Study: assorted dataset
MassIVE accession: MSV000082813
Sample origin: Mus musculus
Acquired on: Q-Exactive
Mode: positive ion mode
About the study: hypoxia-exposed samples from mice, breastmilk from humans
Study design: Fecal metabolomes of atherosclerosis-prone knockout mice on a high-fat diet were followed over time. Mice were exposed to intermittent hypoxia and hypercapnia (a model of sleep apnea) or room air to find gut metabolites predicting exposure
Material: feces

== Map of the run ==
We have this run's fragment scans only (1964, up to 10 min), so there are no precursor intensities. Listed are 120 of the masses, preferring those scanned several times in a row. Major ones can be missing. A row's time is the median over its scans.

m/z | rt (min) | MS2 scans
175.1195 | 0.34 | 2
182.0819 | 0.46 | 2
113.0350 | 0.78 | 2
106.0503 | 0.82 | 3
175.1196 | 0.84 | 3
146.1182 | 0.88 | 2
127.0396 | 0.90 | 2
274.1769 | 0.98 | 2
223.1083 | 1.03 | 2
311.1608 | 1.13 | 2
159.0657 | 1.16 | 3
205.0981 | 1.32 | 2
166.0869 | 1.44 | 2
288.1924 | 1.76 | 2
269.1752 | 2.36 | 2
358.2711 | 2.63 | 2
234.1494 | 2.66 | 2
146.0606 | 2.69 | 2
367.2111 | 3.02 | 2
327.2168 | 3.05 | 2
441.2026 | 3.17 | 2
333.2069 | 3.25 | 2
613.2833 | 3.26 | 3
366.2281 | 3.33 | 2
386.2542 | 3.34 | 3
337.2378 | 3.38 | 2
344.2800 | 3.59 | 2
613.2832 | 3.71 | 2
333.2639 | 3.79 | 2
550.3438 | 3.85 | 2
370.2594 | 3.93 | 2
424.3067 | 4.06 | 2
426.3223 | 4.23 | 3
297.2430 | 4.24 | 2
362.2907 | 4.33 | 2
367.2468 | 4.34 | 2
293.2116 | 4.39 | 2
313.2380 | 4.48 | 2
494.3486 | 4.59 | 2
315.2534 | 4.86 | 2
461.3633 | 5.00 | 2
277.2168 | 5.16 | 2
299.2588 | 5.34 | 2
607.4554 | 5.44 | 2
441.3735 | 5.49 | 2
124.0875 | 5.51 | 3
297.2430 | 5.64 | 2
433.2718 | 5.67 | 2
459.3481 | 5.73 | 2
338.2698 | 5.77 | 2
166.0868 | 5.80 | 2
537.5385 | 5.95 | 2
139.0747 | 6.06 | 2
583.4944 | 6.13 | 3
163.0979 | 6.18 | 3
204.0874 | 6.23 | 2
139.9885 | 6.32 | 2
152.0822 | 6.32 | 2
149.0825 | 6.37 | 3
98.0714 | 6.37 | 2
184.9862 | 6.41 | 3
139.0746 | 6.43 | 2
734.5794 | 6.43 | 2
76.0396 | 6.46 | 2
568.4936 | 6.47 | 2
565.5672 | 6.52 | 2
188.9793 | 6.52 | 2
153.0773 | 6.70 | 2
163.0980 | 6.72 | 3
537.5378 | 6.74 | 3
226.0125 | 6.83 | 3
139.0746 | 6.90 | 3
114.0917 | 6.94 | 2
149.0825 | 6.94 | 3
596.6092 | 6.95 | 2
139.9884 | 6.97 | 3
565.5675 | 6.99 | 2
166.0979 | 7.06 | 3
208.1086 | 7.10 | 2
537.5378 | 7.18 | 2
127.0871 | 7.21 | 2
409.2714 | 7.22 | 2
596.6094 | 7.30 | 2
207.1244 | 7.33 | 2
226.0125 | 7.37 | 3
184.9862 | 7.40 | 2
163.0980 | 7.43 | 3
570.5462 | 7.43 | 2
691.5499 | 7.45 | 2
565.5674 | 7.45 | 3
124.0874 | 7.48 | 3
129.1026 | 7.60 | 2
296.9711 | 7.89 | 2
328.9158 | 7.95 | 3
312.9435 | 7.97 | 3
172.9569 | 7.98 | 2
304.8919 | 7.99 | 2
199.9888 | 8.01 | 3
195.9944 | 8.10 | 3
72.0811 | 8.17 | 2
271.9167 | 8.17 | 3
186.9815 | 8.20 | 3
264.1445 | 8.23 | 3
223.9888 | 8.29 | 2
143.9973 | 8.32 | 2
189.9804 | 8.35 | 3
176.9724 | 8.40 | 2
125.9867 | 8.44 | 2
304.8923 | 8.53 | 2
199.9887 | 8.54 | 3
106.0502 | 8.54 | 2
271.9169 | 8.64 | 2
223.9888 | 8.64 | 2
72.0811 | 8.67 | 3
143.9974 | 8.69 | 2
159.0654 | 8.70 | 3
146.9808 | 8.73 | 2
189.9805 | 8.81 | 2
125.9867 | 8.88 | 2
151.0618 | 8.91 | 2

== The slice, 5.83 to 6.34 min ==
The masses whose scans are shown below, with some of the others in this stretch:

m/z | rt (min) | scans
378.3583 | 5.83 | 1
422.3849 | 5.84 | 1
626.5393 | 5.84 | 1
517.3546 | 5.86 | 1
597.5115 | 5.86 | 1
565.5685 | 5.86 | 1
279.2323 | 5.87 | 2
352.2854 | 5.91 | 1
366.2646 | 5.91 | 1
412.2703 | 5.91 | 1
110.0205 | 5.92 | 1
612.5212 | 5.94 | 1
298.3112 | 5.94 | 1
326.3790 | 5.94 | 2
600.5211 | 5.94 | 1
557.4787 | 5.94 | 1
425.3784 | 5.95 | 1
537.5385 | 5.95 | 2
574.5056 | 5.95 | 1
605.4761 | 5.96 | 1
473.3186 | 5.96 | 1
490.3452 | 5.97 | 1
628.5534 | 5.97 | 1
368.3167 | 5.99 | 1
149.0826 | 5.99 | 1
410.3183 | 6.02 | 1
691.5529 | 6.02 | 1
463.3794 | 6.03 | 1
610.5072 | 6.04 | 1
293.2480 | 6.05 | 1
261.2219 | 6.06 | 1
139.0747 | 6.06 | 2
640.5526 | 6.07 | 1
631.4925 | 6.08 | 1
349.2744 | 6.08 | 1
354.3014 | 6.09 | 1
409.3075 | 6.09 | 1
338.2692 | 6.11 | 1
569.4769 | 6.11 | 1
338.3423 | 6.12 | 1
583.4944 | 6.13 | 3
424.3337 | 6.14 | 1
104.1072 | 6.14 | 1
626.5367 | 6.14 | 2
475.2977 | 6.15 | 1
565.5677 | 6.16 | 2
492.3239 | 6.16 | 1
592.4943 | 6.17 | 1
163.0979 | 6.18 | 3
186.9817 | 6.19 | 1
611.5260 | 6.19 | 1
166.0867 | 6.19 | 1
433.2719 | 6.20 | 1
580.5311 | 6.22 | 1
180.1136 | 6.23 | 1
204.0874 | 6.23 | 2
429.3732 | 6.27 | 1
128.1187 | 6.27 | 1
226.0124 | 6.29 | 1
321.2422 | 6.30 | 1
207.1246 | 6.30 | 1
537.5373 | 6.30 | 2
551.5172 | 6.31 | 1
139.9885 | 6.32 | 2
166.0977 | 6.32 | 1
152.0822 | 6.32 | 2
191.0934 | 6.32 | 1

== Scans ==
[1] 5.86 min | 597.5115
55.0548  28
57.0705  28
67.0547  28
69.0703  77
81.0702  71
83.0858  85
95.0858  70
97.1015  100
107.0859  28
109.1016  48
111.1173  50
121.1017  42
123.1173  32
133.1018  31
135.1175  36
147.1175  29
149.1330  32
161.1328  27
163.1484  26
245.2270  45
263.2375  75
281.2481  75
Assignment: Composition C36H69O6+; not identified further.
Peaks: 55.0548 C4H7+; 57.0705 C4H9+; 67.0547 C5H7+; 69.0703 C5H9+; 81.0702 C6H9+; 83.0858 C6H11+; 95.0858 C7H11+; 97.1015 C7H13+; 107.0859 C8H11+; 109.1016 C8H13+; 111.1173 C8H15+; 123.1173 C9H15+; 133.1018 C10H13+; 135.1175 C10H15+; 147.1175 C11H15+; 149.1330 C11H17+; 161.1328 C12H17+; 163.1484 C12H19+; 245.2270 C18H29+; 263.2375 C18H31O+; 281.2481 C18H33O2+

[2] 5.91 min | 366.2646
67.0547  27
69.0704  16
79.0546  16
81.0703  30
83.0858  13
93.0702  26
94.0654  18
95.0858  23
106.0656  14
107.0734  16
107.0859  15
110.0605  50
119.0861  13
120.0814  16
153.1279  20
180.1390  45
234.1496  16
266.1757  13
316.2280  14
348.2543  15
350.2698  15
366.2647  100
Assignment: Composition C21H36NO4+; not identified further.
Peaks: 67.0547 C5H7+; 69.0704 C5H9+; 79.0546 C6H7+; 81.0703 C6H9+; 83.0858 C6H11+; 93.0702 C7H9+; 94.0654 C6H8N+; 95.0858 C7H11+; 106.0656 C7H8N+; 107.0734 C7H9N+•; 107.0859 C8H11+; 110.0605 C6H8NO+; 119.0861 C9H11+; 120.0814 C8H10N+; 153.1279 C10H17O+; 180.1390 C11H18NO+; 234.1496 C14H20NO2+; 266.1757 C15H24NO3+; 316.2280 C20H30NO2+; 348.2543 C21H34NO3+ (H2O lost); 366.2647 C21H36NO4+ precursor

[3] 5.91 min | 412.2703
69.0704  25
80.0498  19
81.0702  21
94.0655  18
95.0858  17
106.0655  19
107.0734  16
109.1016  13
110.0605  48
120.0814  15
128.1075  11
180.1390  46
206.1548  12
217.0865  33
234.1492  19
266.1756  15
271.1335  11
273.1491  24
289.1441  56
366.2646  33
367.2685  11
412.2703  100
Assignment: Candidate ion formulas, none certain: C22H38NO6+ 0.86. If right, neutral C22H37NO6, [M+H]+. Under C22H38NO6+: assigned product ions: 366.2646 C21H36NO4+, 266.1756 C15H24NO3+, 234.1492 C14H20NO2+, 217.0865 C13H13O3+, 206.1548 C13H20NO+, 180.1390 C11H18NO+, 128.1075 C7H14NO+, 120.0814 C8H10N+, 110.0605 C6H8NO+, 109.1016 C8H13+, 106.0655 C7H8N+, 95.0858 C7H11+, 94.0655 C6H8N+, 81.0702 C6H9+, 80.0498 C5H6N+, 69.0704 C5H9+. Neutral losses: CH2O2 to 366.2646.

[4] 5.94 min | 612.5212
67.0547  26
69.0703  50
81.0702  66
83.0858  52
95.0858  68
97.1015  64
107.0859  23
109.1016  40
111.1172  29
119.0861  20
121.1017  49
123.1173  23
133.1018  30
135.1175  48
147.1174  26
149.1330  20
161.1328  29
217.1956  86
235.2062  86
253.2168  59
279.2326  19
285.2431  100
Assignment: Tentative composition C36H70NO6+.
Peaks: 67.0547 C5H7+; 69.0703 C5H9+; 81.0702 C6H9+; 83.0858 C6H11+; 95.0858 C7H11+; 97.1015 C7H13+; 107.0859 C8H11+; 109.1016 C8H13+; 111.1172 C8H15+; 119.0861 C9H11+; 123.1173 C9H15+; 133.1018 C10H13+; 135.1175 C10H15+; 147.1174 C11H15+; 149.1330 C11H17+; 161.1328 C12H17+; 217.1956 C16H25+; 235.2062 C16H27O+; 253.2168 C16H29O2+; 279.2326 C18H31O2+; 285.2431 C17H33O3+

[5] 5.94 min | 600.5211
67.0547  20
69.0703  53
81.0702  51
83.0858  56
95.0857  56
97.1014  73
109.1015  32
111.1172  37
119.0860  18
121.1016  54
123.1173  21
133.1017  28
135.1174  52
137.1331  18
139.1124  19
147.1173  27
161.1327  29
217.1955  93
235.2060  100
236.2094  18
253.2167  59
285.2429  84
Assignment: Likely formula C35H66O6 ([M+NH4]+, ion C35H70NO6+).
Peaks: 67.0547 C5H7+; 69.0703 C5H9+; 81.0702 C6H9+; 83.0858 C6H11+; 95.0857 C7H11+; 97.1014 C7H13+; 109.1015 C8H13+; 111.1172 C8H15+; 119.0860 C9H11+; 123.1173 C9H15+; 133.1017 C10H13+; 135.1174 C10H15+; 137.1331 C10H17+; 139.1124 C9H15O+; 147.1173 C11H15+; 161.1327 C12H17+; 217.1955 C16H25+; 235.2060 C16H27O+; 253.2167 C16H29O2+; 285.2429 C17H33O3+

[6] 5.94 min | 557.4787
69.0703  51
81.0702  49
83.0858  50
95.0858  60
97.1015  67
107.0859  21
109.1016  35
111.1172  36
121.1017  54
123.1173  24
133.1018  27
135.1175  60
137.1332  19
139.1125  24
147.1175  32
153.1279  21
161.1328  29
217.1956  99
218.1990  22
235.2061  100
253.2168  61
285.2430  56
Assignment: Formula only (level 4): C33H64O6, [M+H]+.
Peaks: 69.0703 C5H9+; 81.0702 C6H9+; 83.0858 C6H11+; 95.0858 C7H11+; 97.1015 C7H13+; 107.0859 C8H11+; 109.1016 C8H13+; 111.1172 C8H15+; 123.1173 C9H15+; 133.1018 C10H13+; 135.1175 C10H15+; 137.1332 C10H17+; 139.1125 C9H15O+; 147.1175 C11H15+; 153.1279 C10H17O+; 161.1328 C12H17+; 217.1956 C16H25+; 235.2061 C16H27O+; 253.2168 C16H29O2+; 285.2430 C17H33O3+

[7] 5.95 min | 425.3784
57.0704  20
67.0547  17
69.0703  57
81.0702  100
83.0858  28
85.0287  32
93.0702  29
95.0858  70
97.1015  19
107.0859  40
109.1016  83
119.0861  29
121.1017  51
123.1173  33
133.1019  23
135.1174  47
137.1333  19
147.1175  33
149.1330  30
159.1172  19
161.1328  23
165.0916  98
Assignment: Composition C30H49O+; not identified further.
Peaks: 57.0704 C4H9+; 67.0547 C5H7+; 69.0703 C5H9+; 81.0702 C6H9+; 83.0858 C6H11+; 93.0702 C7H9+; 95.0858 C7H11+; 97.1015 C7H13+; 107.0859 C8H11+; 109.1016 C8H13+; 119.0861 C9H11+; 123.1173 C9H15+; 133.1019 C10H13+; 135.1174 C10H15+; 137.1333 C10H17+; 147.1175 C11H15+; 149.1330 C11H17+; 159.1172 C12H15+; 161.1328 C12H17+

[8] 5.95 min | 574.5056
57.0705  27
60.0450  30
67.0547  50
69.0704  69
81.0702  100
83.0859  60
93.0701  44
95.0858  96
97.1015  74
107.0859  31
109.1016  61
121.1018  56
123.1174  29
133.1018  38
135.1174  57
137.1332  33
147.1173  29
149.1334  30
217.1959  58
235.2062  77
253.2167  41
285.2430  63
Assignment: Comes out with scan 6, and together they fit one molecule, C33H64O6, as [M+H]+ there and [M+NH4]+ here. The ion is then C33H68NO6+.
Peaks: 57.0705 C4H9+; 67.0547 C5H7+; 69.0704 C5H9+; 81.0702 C6H9+; 83.0859 C6H11+; 93.0701 C7H9+; 95.0858 C7H11+; 97.1015 C7H13+; 107.0859 C8H11+; 109.1016 C8H13+; 123.1174 C9H15+; 133.1018 C10H13+; 135.1174 C10H15+; 137.1332 C10H17+; 147.1173 C11H15+; 149.1334 C11H17+; 217.1959 C16H25+; 235.2062 C16H27O+; 253.2167 C16H29O2+; 285.2430 C17H33O3+

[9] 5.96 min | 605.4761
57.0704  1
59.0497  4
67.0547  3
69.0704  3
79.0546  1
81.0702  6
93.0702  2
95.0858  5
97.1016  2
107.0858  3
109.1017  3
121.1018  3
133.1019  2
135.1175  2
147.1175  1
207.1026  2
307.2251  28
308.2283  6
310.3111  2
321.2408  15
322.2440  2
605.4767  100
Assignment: Elutes with scan 5, and the two masses fit one molecule, C35H66O6, as [M+NH4]+ there and [M+Na]+ here. So this ion is probably C35H66NaO6+.
Peaks: 57.0704 C4H9+; 59.0497 C3H7O+; 67.0547 C5H7+; 69.0704 C5H9+; 79.0546 C6H7+; 81.0702 C6H9+; 93.0702 C7H9+; 95.0858 C7H11+; 97.1016 C7H13+; 107.0858 C8H11+; 109.1017 C8H13+; 133.1019 C10H13+; 135.1175 C10H15+; 147.1175 C11H15+; 207.1026 C12H15O3+; 307.2251 C17H32NaO3+; 321.2408 C18H34NaO3+; 605.4767 C35H66NaO6+ precursor

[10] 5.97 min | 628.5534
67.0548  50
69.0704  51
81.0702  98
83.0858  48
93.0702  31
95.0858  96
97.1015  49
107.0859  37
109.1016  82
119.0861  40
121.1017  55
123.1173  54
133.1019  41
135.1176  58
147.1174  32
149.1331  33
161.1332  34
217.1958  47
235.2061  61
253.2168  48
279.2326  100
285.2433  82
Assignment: Likely formula C37H70O6 ([M+NH4]+, ion C37H74NO6+).
Peaks: 67.0548 C5H7+; 69.0704 C5H9+; 81.0702 C6H9+; 83.0858 C6H11+; 93.0702 C7H9+; 95.0858 C7H11+; 97.1015 C7H13+; 107.0859 C8H11+; 109.1016 C8H13+; 119.0861 C9H11+; 123.1173 C9H15+; 133.1019 C10H13+; 135.1176 C10H15+; 147.1174 C11H15+; 149.1331 C11H17+; 161.1332 C12H17+; 217.1958 C16H25+; 235.2061 C16H27O+; 253.2168 C16H29O2+; 279.2326 C18H31O2+; 285.2433 C17H33O3+

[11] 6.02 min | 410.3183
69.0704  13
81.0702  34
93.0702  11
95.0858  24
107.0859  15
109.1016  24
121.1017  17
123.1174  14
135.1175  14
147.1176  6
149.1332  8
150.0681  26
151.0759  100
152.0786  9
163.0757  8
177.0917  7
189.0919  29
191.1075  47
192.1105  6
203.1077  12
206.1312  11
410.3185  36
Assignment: Precursor ion composition C28H42O2+; no structure assigned.
Peaks: 69.0704 C5H9+; 81.0702 C6H9+; 93.0702 C7H9+; 95.0858 C7H11+; 107.0859 C8H11+; 109.1016 C8H13+; 123.1174 C9H15+; 135.1175 C10H15+; 147.1176 C11H15+; 149.1332 C11H17+; 150.0681 C9H10O2+•; 151.0759 C9H11O2+; 163.0757 C10H11O2+; 177.0917 C11H13O2+; 189.0919 C12H13O2+; 191.1075 C12H15O2+; 203.1077 C13H15O2+; 206.1312 C13H18O2+•; 410.3185 C28H42O2+ precursor

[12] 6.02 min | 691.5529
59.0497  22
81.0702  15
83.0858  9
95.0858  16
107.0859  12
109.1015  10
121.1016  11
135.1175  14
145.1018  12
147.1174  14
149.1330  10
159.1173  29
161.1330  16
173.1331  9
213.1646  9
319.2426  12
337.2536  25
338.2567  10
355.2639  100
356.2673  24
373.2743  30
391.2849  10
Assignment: Candidate ion formulas, none certain: C42H75O7+ 0.85. If right, neutral C42H74O7, [M+H]+. Under C42H75O7+: assigned product ions: 391.2849 C24H39O4+, 373.2743 C24H37O3+, 355.2639 C24H35O2+, 337.2536 C24H33O+, 319.2426 C24H31+, 213.1646 C16H21+, 173.1331 C13H17+, 161.1330 C12H17+, 159.1173 C12H15+, 149.1330 C11H17+, 147.1174 C11H15+, 145.1018 C11H13+, 135.1175 C10H15+, 109.1015 C8H13+, 107.0859 C8H11+, 95.0858 C7H11+, 83.0858 C6H11+, 81.0702 C6H9+, 59.0497 C3H7O+.

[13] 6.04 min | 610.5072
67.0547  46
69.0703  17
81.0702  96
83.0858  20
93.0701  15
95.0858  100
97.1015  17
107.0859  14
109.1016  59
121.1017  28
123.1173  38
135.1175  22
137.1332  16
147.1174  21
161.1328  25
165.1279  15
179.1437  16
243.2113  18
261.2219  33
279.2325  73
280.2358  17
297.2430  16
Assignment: Tentatively the lipid FA 36:4;O4 (C36H64O6, [M+NH4]+).
Peaks: 67.0547 C5H7+; 69.0703 C5H9+; 81.0702 C6H9+; 83.0858 C6H11+; 93.0701 C7H9+; 95.0858 C7H11+; 97.1015 C7H13+; 107.0859 C8H11+; 109.1016 C8H13+; 123.1173 C9H15+; 135.1175 C10H15+; 137.1332 C10H17+; 147.1174 C11H15+; 161.1328 C12H17+; 165.1279 C11H17O+; 179.1437 C12H19O+; 243.2113 C18H27+; 261.2219 C18H29O+; 279.2325 C18H31O2+; 297.2430 C18H33O3+

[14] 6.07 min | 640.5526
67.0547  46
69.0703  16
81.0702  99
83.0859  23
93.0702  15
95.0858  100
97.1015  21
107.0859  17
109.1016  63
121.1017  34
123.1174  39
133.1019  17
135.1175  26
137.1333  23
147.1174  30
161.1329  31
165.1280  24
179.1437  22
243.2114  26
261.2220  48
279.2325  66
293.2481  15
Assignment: Tentative composition C38H74NO6+.
Peaks: 67.0547 C5H7+; 69.0703 C5H9+; 81.0702 C6H9+; 83.0859 C6H11+; 93.0702 C7H9+; 95.0858 C7H11+; 97.1015 C7H13+; 107.0859 C8H11+; 109.1016 C8H13+; 123.1174 C9H15+; 133.1019 C10H13+; 135.1175 C10H15+; 137.1333 C10H17+; 147.1174 C11H15+; 161.1329 C12H17+; 165.1280 C11H17O+; 179.1437 C12H19O+; 243.2114 C18H27+; 261.2220 C18H29O+; 279.2325 C18H31O2+; 293.2481 C19H33O2+

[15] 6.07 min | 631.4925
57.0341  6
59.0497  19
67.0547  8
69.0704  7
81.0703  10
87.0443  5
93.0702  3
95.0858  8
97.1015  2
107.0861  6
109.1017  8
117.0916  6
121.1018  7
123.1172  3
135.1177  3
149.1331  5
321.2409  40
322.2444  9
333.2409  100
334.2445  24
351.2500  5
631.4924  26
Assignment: Tentative composition C37H68NaO6+.
Peaks: 57.0341 C3H5O+; 59.0497 C3H7O+; 67.0547 C5H7+; 69.0704 C5H9+; 81.0703 C6H9+; 87.0443 C4H7O2+; 95.0858 C7H11+; 107.0861 C8H11+; 109.1017 C8H13+; 117.0916 C6H13O2+; 149.1331 C11H17+; 321.2409 C18H34NaO3+; 333.2409 C19H34NaO3+; 631.4924 C37H68NaO6+ precursor

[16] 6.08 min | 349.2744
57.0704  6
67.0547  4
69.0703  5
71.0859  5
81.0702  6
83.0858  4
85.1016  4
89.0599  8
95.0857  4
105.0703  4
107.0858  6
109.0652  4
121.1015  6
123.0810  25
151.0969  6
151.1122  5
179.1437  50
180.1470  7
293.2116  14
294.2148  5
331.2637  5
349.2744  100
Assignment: Composition C22H37O3+; not identified further.
Peaks: 57.0704 C4H9+; 67.0547 C5H7+; 69.0703 C5H9+; 71.0859 C5H11+; 81.0702 C6H9+; 83.0858 C6H11+; 85.1016 C6H13+; 95.0857 C7H11+; 105.0703 C8H9+; 107.0858 C8H11+; 109.0652 C7H9O+; 123.0810 C8H11O+; 151.1122 C10H15O+; 179.1437 C12H19O+; 293.2116 C18H29O3+ (C4H8 lost); 331.2637 C22H35O2+ (H2O lost); 349.2744 C22H37O3+ precursor

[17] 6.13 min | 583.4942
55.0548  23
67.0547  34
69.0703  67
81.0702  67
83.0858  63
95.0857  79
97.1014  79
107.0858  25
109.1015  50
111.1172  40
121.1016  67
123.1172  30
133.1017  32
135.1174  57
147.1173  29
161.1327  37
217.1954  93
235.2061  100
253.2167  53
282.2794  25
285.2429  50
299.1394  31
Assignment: Formula only (level 4): C35H66O6, [M+H]+.
Peaks: 55.0548 C4H7+; 67.0547 C5H7+; 69.0703 C5H9+; 81.0702 C6H9+; 83.0858 C6H11+; 95.0857 C7H11+; 97.1014 C7H13+; 107.0858 C8H11+; 109.1015 C8H13+; 111.1172 C8H15+; 123.1172 C9H15+; 133.1017 C10H13+; 135.1174 C10H15+; 147.1173 C11H15+; 161.1327 C12H17+; 217.1954 C16H25+; 235.2061 C16H27O+; 253.2167 C16H29O2+; 285.2429 C17H33O3+

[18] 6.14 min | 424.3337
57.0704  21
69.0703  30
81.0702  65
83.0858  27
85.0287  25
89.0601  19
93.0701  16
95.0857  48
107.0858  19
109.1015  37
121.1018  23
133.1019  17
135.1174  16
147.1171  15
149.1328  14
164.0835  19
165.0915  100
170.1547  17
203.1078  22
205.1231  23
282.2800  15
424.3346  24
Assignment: By mass alone: 170.1547 C10H20NO+, 149.1328 C11H17+, 147.1171 C11H15+, 135.1174 C10H15+, 133.1019 C10H13+, 109.1015 C8H13+, 107.0858 C8H11+, 95.0857 C7H11+, 93.0701 C7H9+, 89.0601 C4H9O2+, 85.0287 C4H5O2+, 83.0858 C6H11+, 81.0702 C6H9+, 69.0703 C5H9+, 57.0704 C4H9+.

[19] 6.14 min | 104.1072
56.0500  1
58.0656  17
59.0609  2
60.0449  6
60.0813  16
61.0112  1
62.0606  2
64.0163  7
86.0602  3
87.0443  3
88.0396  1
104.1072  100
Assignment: [M]+ of C5H14NO; best candidate, uncertain: Choline, C[N+](C)(C)CCO.
Peaks: 58.0656 C3H8N+ (C2H6O lost); 60.0449 C2H6NO+ (C3H8 lost); 60.0813 C3H10N+ (C2H4O lost); 62.0606 C2H8NO+ (C3H6 lost); 104.1072 C5H14NO+ precursor
Possible structures for C5H14NO [M]+ (probability): Choline, C[N+](C)(C)CCO (61%); none of these (39%)

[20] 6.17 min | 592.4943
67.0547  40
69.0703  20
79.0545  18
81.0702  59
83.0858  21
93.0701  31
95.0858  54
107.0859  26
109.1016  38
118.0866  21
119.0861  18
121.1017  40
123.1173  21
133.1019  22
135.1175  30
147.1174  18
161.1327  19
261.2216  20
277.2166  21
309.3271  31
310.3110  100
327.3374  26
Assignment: Tentative composition C36H66NO5+.
Peaks: 67.0547 C5H7+; 69.0703 C5H9+; 79.0545 C6H7+; 81.0702 C6H9+; 83.0858 C6H11+; 93.0701 C7H9+; 95.0858 C7H11+; 107.0859 C8H11+; 109.1016 C8H13+; 119.0861 C9H11+; 123.1173 C9H15+; 133.1019 C10H13+; 135.1175 C10H15+; 147.1174 C11H15+; 161.1327 C12H17+; 261.2216 C18H29O+; 277.2166 C18H29O2+; 310.3110 C20H40NO+

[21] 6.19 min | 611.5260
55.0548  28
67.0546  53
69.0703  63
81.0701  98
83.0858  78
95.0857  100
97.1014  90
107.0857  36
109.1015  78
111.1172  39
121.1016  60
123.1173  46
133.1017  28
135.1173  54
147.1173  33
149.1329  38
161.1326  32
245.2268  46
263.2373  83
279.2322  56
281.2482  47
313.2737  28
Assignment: Tentative composition C37H71O6+.
Peaks: 55.0548 C4H7+; 67.0546 C5H7+; 69.0703 C5H9+; 81.0701 C6H9+; 83.0858 C6H11+; 95.0857 C7H11+; 97.1014 C7H13+; 107.0857 C8H11+; 109.1015 C8H13+; 111.1172 C8H15+; 123.1173 C9H15+; 133.1017 C10H13+; 135.1173 C10H15+; 147.1173 C11H15+; 149.1329 C11H17+; 161.1326 C12H17+; 245.2268 C18H29+; 263.2373 C18H31O+; 279.2322 C18H31O2+; 281.2482 C18H33O2+

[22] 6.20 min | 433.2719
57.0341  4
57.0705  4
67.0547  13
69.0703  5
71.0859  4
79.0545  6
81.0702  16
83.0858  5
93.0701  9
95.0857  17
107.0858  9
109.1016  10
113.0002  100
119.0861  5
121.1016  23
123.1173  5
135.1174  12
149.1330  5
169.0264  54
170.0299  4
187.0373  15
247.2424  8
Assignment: Likely formula C22H41O6P ([M+H]+, ion C22H42O6P+).
Peaks: 67.0547 C5H7+; 69.0703 C5H9+; 79.0545 C6H7+; 81.0702 C6H9+; 83.0858 C6H11+; 93.0701 C7H9+; 95.0857 C7H11+; 107.0858 C8H11+; 109.1016 C8H13+; 113.0002 CH6O4P+; 119.0861 C9H11+; 123.1173 C9H15+; 135.1174 C10H15+; 149.1330 C11H17+; 169.0264 C4H10O5P+; 187.0373 C4H12O6P+; 247.2424 C18H31+
Possible structures (probability): CCCCCCCCC=CCCCCCCCC(=O)OCC1COP(=O)(OC)O1 as [M+H]+ (26%); CCCCCC=CCC=CCCCCCCC=COCC(O)COP(=O)(O)OC as [M+H]+ (in silico) (9%); CCCCCCCCC=CCCCCCCCC(=O)OCC(O)COP(=O)(O)OC as [M+H-H2O]+ (3%); none of these (62%)

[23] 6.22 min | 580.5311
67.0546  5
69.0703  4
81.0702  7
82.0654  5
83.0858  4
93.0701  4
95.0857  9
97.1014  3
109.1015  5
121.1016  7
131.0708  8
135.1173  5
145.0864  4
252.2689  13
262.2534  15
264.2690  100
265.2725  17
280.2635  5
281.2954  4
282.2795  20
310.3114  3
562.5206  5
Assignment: Likely formula C36H69NO4 ([M+H]+, ion C36H70NO4+).
Peaks: 67.0546 C5H7+; 69.0703 C5H9+; 81.0702 C6H9+; 82.0654 C5H8N+; 95.0857 C7H11+; 109.1015 C8H13+; 131.0708 C6H11O3+; 135.1173 C10H15+; 252.2689 C17H34N+; 262.2534 C18H32N+; 264.2690 C18H34N+; 280.2635 C18H34NO+; 282.2795 C18H36NO+; 562.5206 C36H68NO3+ (H2O lost)

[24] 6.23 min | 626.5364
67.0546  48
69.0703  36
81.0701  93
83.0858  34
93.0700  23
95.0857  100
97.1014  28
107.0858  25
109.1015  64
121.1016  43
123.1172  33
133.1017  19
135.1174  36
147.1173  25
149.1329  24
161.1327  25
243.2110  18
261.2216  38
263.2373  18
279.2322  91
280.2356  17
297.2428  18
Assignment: Likely formula C37H68O6 ([M+NH4]+, ion C37H72NO6+).
Peaks: 67.0546 C5H7+; 69.0703 C5H9+; 81.0701 C6H9+; 83.0858 C6H11+; 93.0700 C7H9+; 95.0857 C7H11+; 97.1014 C7H13+; 107.0858 C8H11+; 109.1015 C8H13+; 123.1172 C9H15+; 133.1017 C10H13+; 135.1174 C10H15+; 147.1173 C11H15+; 149.1329 C11H17+; 161.1327 C12H17+; 243.2110 C18H27+; 261.2216 C18H29O+; 263.2373 C18H31O+; 279.2322 C18H31O2+; 297.2428 C18H33O3+
Possible structures for C37H68O6 [M+NH4]+ (probability): CCCCCCC(O)CC=CCCCCCCCC(=O)OCOC(=O)CCCCCCCC=CCC(O)CCCCCC (9%); CCCCCC=CCC(O)CCCCCCCCC(=O)OCOC(=O)CCCCCCCCC(O)CC=CCCCCC (5%); none of these (86%)

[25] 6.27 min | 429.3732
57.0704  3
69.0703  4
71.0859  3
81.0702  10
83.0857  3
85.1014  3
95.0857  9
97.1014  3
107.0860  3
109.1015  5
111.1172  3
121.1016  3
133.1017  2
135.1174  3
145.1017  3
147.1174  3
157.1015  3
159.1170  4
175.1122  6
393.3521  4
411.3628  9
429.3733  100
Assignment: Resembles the [M+H-H2O]+ spectrum of cholestan-6-oxo-3,5-diol (LMST01010126) (CC(C)CCCC(C)C1CCC2C3CC(=O)C4(O)CC(O)CCC4(C)C3CCC12C, m/z 401.3414); the precursor differs by +C2H4. (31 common, 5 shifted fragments) That gives C29H49O2+. The formula is firmer than the structure.
Peaks: 57.0704 C4H9+; 69.0703 C5H9+; 71.0859 C5H11+; 81.0702 C6H9+; 83.0857 C6H11+; 85.1014 C6H13+; 95.0857 C7H11+; 97.1014 C7H13+; 107.0860 C8H11+; 109.1015 C8H13+; 111.1172 C8H15+; 133.1017 C10H13+; 135.1174 C10H15+; 145.1017 C11H13+; 147.1174 C11H15+; 157.1015 C12H13+; 159.1170 C12H15+; 175.1122 C12H15O+; 393.3521 C29H45+ (2 H2O lost); 411.3628 C29H47O+ (H2O lost); 429.3733 C29H49O2+ precursor

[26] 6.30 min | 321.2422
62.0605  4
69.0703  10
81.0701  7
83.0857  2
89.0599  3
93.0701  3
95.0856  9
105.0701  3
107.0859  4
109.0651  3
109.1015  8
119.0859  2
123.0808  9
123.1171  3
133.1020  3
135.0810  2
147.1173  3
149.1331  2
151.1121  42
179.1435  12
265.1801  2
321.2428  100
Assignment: Composition C20H33O3+; not identified further.
Peaks: 69.0703 C5H9+; 81.0701 C6H9+; 83.0857 C6H11+; 93.0701 C7H9+; 95.0856 C7H11+; 105.0701 C8H9+; 107.0859 C8H11+; 109.0651 C7H9O+; 109.1015 C8H13+; 119.0859 C9H11+; 123.0808 C8H11O+; 123.1171 C9H15+; 133.1020 C10H13+; 135.0810 C9H11O+; 147.1173 C11H15+; 149.1331 C11H17+; 151.1121 C10H15O+; 179.1435 C12H19O+; 265.1801 C16H25O3+ (C4H8 lost); 321.2428 C20H33O3+ precursor

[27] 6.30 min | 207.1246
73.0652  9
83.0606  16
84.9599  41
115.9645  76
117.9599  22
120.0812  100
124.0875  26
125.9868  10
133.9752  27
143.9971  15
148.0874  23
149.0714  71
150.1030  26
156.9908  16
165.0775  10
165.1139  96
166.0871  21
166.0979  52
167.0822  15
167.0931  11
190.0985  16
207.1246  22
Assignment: Composition C10H15N4O+; not identified further. This ion alone may not settle the call.
Peaks: 73.0652 C4H9O+; 83.0606 C4H7N2+; 120.0812 C8H10N+ (C2H5N3O lost); 124.0875 C6H10N3+ (C4H5NO lost); 148.0874 C8H10N3+ (C2H5NO lost); 149.0714 C8H9N2O+ (C2H6N2 lost); 150.1030 C8H12N3+ (C2H3NO lost); 165.0775 C7H9N4O+ (C3H6 lost); 165.1139 C8H13N4+ (C2H2O lost); 166.0979 C8H12N3O+ (C2H3N lost); 167.0931 C7H11N4O+ (C3H4 lost); 190.0985 C10H12N3O+ (NH3 lost); 207.1246 C10H15N4O+ precursor

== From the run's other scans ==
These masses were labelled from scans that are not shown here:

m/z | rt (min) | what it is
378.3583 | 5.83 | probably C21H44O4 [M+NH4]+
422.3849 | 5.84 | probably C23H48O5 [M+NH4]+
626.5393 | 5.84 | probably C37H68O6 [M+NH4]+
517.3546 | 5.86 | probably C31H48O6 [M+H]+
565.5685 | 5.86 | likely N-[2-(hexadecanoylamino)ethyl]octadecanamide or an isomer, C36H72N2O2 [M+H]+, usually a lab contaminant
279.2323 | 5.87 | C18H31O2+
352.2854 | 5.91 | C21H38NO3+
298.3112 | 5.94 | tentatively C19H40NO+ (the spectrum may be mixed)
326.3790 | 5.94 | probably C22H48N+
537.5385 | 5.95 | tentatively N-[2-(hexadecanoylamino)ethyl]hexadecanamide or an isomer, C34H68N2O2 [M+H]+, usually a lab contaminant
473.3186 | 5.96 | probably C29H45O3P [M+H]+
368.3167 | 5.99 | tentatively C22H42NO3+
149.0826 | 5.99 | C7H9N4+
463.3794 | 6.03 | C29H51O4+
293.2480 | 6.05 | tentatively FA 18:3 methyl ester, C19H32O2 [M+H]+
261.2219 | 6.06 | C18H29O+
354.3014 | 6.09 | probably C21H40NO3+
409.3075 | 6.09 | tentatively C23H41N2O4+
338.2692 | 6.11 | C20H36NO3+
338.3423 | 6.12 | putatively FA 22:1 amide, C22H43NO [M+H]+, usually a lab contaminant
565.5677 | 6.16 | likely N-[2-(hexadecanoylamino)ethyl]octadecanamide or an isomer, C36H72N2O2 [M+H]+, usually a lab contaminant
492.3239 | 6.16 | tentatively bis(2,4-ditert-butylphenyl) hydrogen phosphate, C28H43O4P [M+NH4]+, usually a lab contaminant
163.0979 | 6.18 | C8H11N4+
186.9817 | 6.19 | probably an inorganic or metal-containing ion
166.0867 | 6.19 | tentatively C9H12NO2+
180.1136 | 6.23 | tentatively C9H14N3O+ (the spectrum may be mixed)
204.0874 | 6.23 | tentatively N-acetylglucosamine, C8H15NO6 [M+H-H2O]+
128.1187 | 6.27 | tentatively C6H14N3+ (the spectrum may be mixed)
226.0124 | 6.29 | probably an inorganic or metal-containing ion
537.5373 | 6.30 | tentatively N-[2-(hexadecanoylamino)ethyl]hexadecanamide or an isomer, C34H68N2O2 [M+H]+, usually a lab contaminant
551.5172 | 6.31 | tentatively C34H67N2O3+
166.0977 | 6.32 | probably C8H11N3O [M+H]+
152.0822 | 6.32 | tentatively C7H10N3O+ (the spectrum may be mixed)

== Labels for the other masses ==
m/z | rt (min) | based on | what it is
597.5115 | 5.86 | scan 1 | C36H69O6+
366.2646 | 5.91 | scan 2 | C21H36NO4+
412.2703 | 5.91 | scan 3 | not assigned
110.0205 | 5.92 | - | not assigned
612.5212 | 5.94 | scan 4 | tentatively C36H70NO6+
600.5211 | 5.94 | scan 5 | probably C35H66O6 [M+NH4]+
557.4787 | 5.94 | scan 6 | probably C33H64O6 [M+H]+
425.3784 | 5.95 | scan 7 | C30H49O+
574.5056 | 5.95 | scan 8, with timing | probably [M+NH4]+ of the molecule that gives 557.4787 (C33H64O6)
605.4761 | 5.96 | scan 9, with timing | probably [M+Na]+ of the molecule that gives 600.5211 (C35H66O6)
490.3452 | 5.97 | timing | probably [M+NH4]+ of the molecule that gives 473.3186 (C29H45O3P)
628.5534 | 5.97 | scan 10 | probably C37H70O6 [M+NH4]+
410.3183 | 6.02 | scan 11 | C28H42O2+
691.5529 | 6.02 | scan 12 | not assigned
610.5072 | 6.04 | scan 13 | tentatively FA 36:4;O4, C36H64O6 [M+NH4]+
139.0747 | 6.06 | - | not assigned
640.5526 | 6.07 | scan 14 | tentatively C38H74NO6+
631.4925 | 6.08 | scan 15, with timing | probably [M+Na]+ of the molecule that gives 626.5367 (C37H68O6)
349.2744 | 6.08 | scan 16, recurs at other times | C22H37O3+ (perhaps background, or a peak's tail)
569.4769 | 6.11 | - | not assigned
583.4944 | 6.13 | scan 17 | probably C35H66O6 [M+H]+
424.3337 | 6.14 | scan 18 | not assigned
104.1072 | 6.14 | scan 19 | tentatively Choline, C5H14NO [M]+
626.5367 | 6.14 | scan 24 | probably C37H68O6 [M+NH4]+
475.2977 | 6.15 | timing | probably [M+H]+ of the molecule that gives 492.3239 (C28H43O4P), usually a lab contaminant
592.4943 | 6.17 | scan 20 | tentatively C36H66NO5+
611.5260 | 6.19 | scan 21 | tentatively C37H71O6+
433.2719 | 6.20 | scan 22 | probably C22H41O6P [M+H]+
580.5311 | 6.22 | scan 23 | probably C36H69NO4 [M+H]+
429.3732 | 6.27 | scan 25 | C29H49O2+
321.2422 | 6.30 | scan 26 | C20H33O3+
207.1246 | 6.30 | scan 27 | probably C10H15N4O+
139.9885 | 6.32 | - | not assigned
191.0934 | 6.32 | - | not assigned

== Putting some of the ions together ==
- At 5.94 min, 2 masses probably come from one molecule, C35H66O6: 600.5211 [M+NH4]+ and 605.4761 [M+Na]+.
- At 5.94 min, 2 masses probably come from one molecule, C33H64O6: 557.4787 [M+H]+ and 574.5056 [M+NH4]+.
- At 5.96 min, 2 masses probably come from one molecule, C29H45O3P: 473.3186 [M+H]+ and 490.3452 [M+NH4]+.
- At 6.14 min, 2 masses probably come from one molecule, C37H68O6: 626.5367 [M+NH4]+ and 631.4925 [M+Na]+.
- At 6.16 min, 2 masses probably come from one molecule, tentatively bis(2,4-ditert-butylphenyl) hydrogen phosphate (C28H43O4P), usually a lab contaminant: 492.3239 [M+NH4]+ and 475.2977 [M+H]+.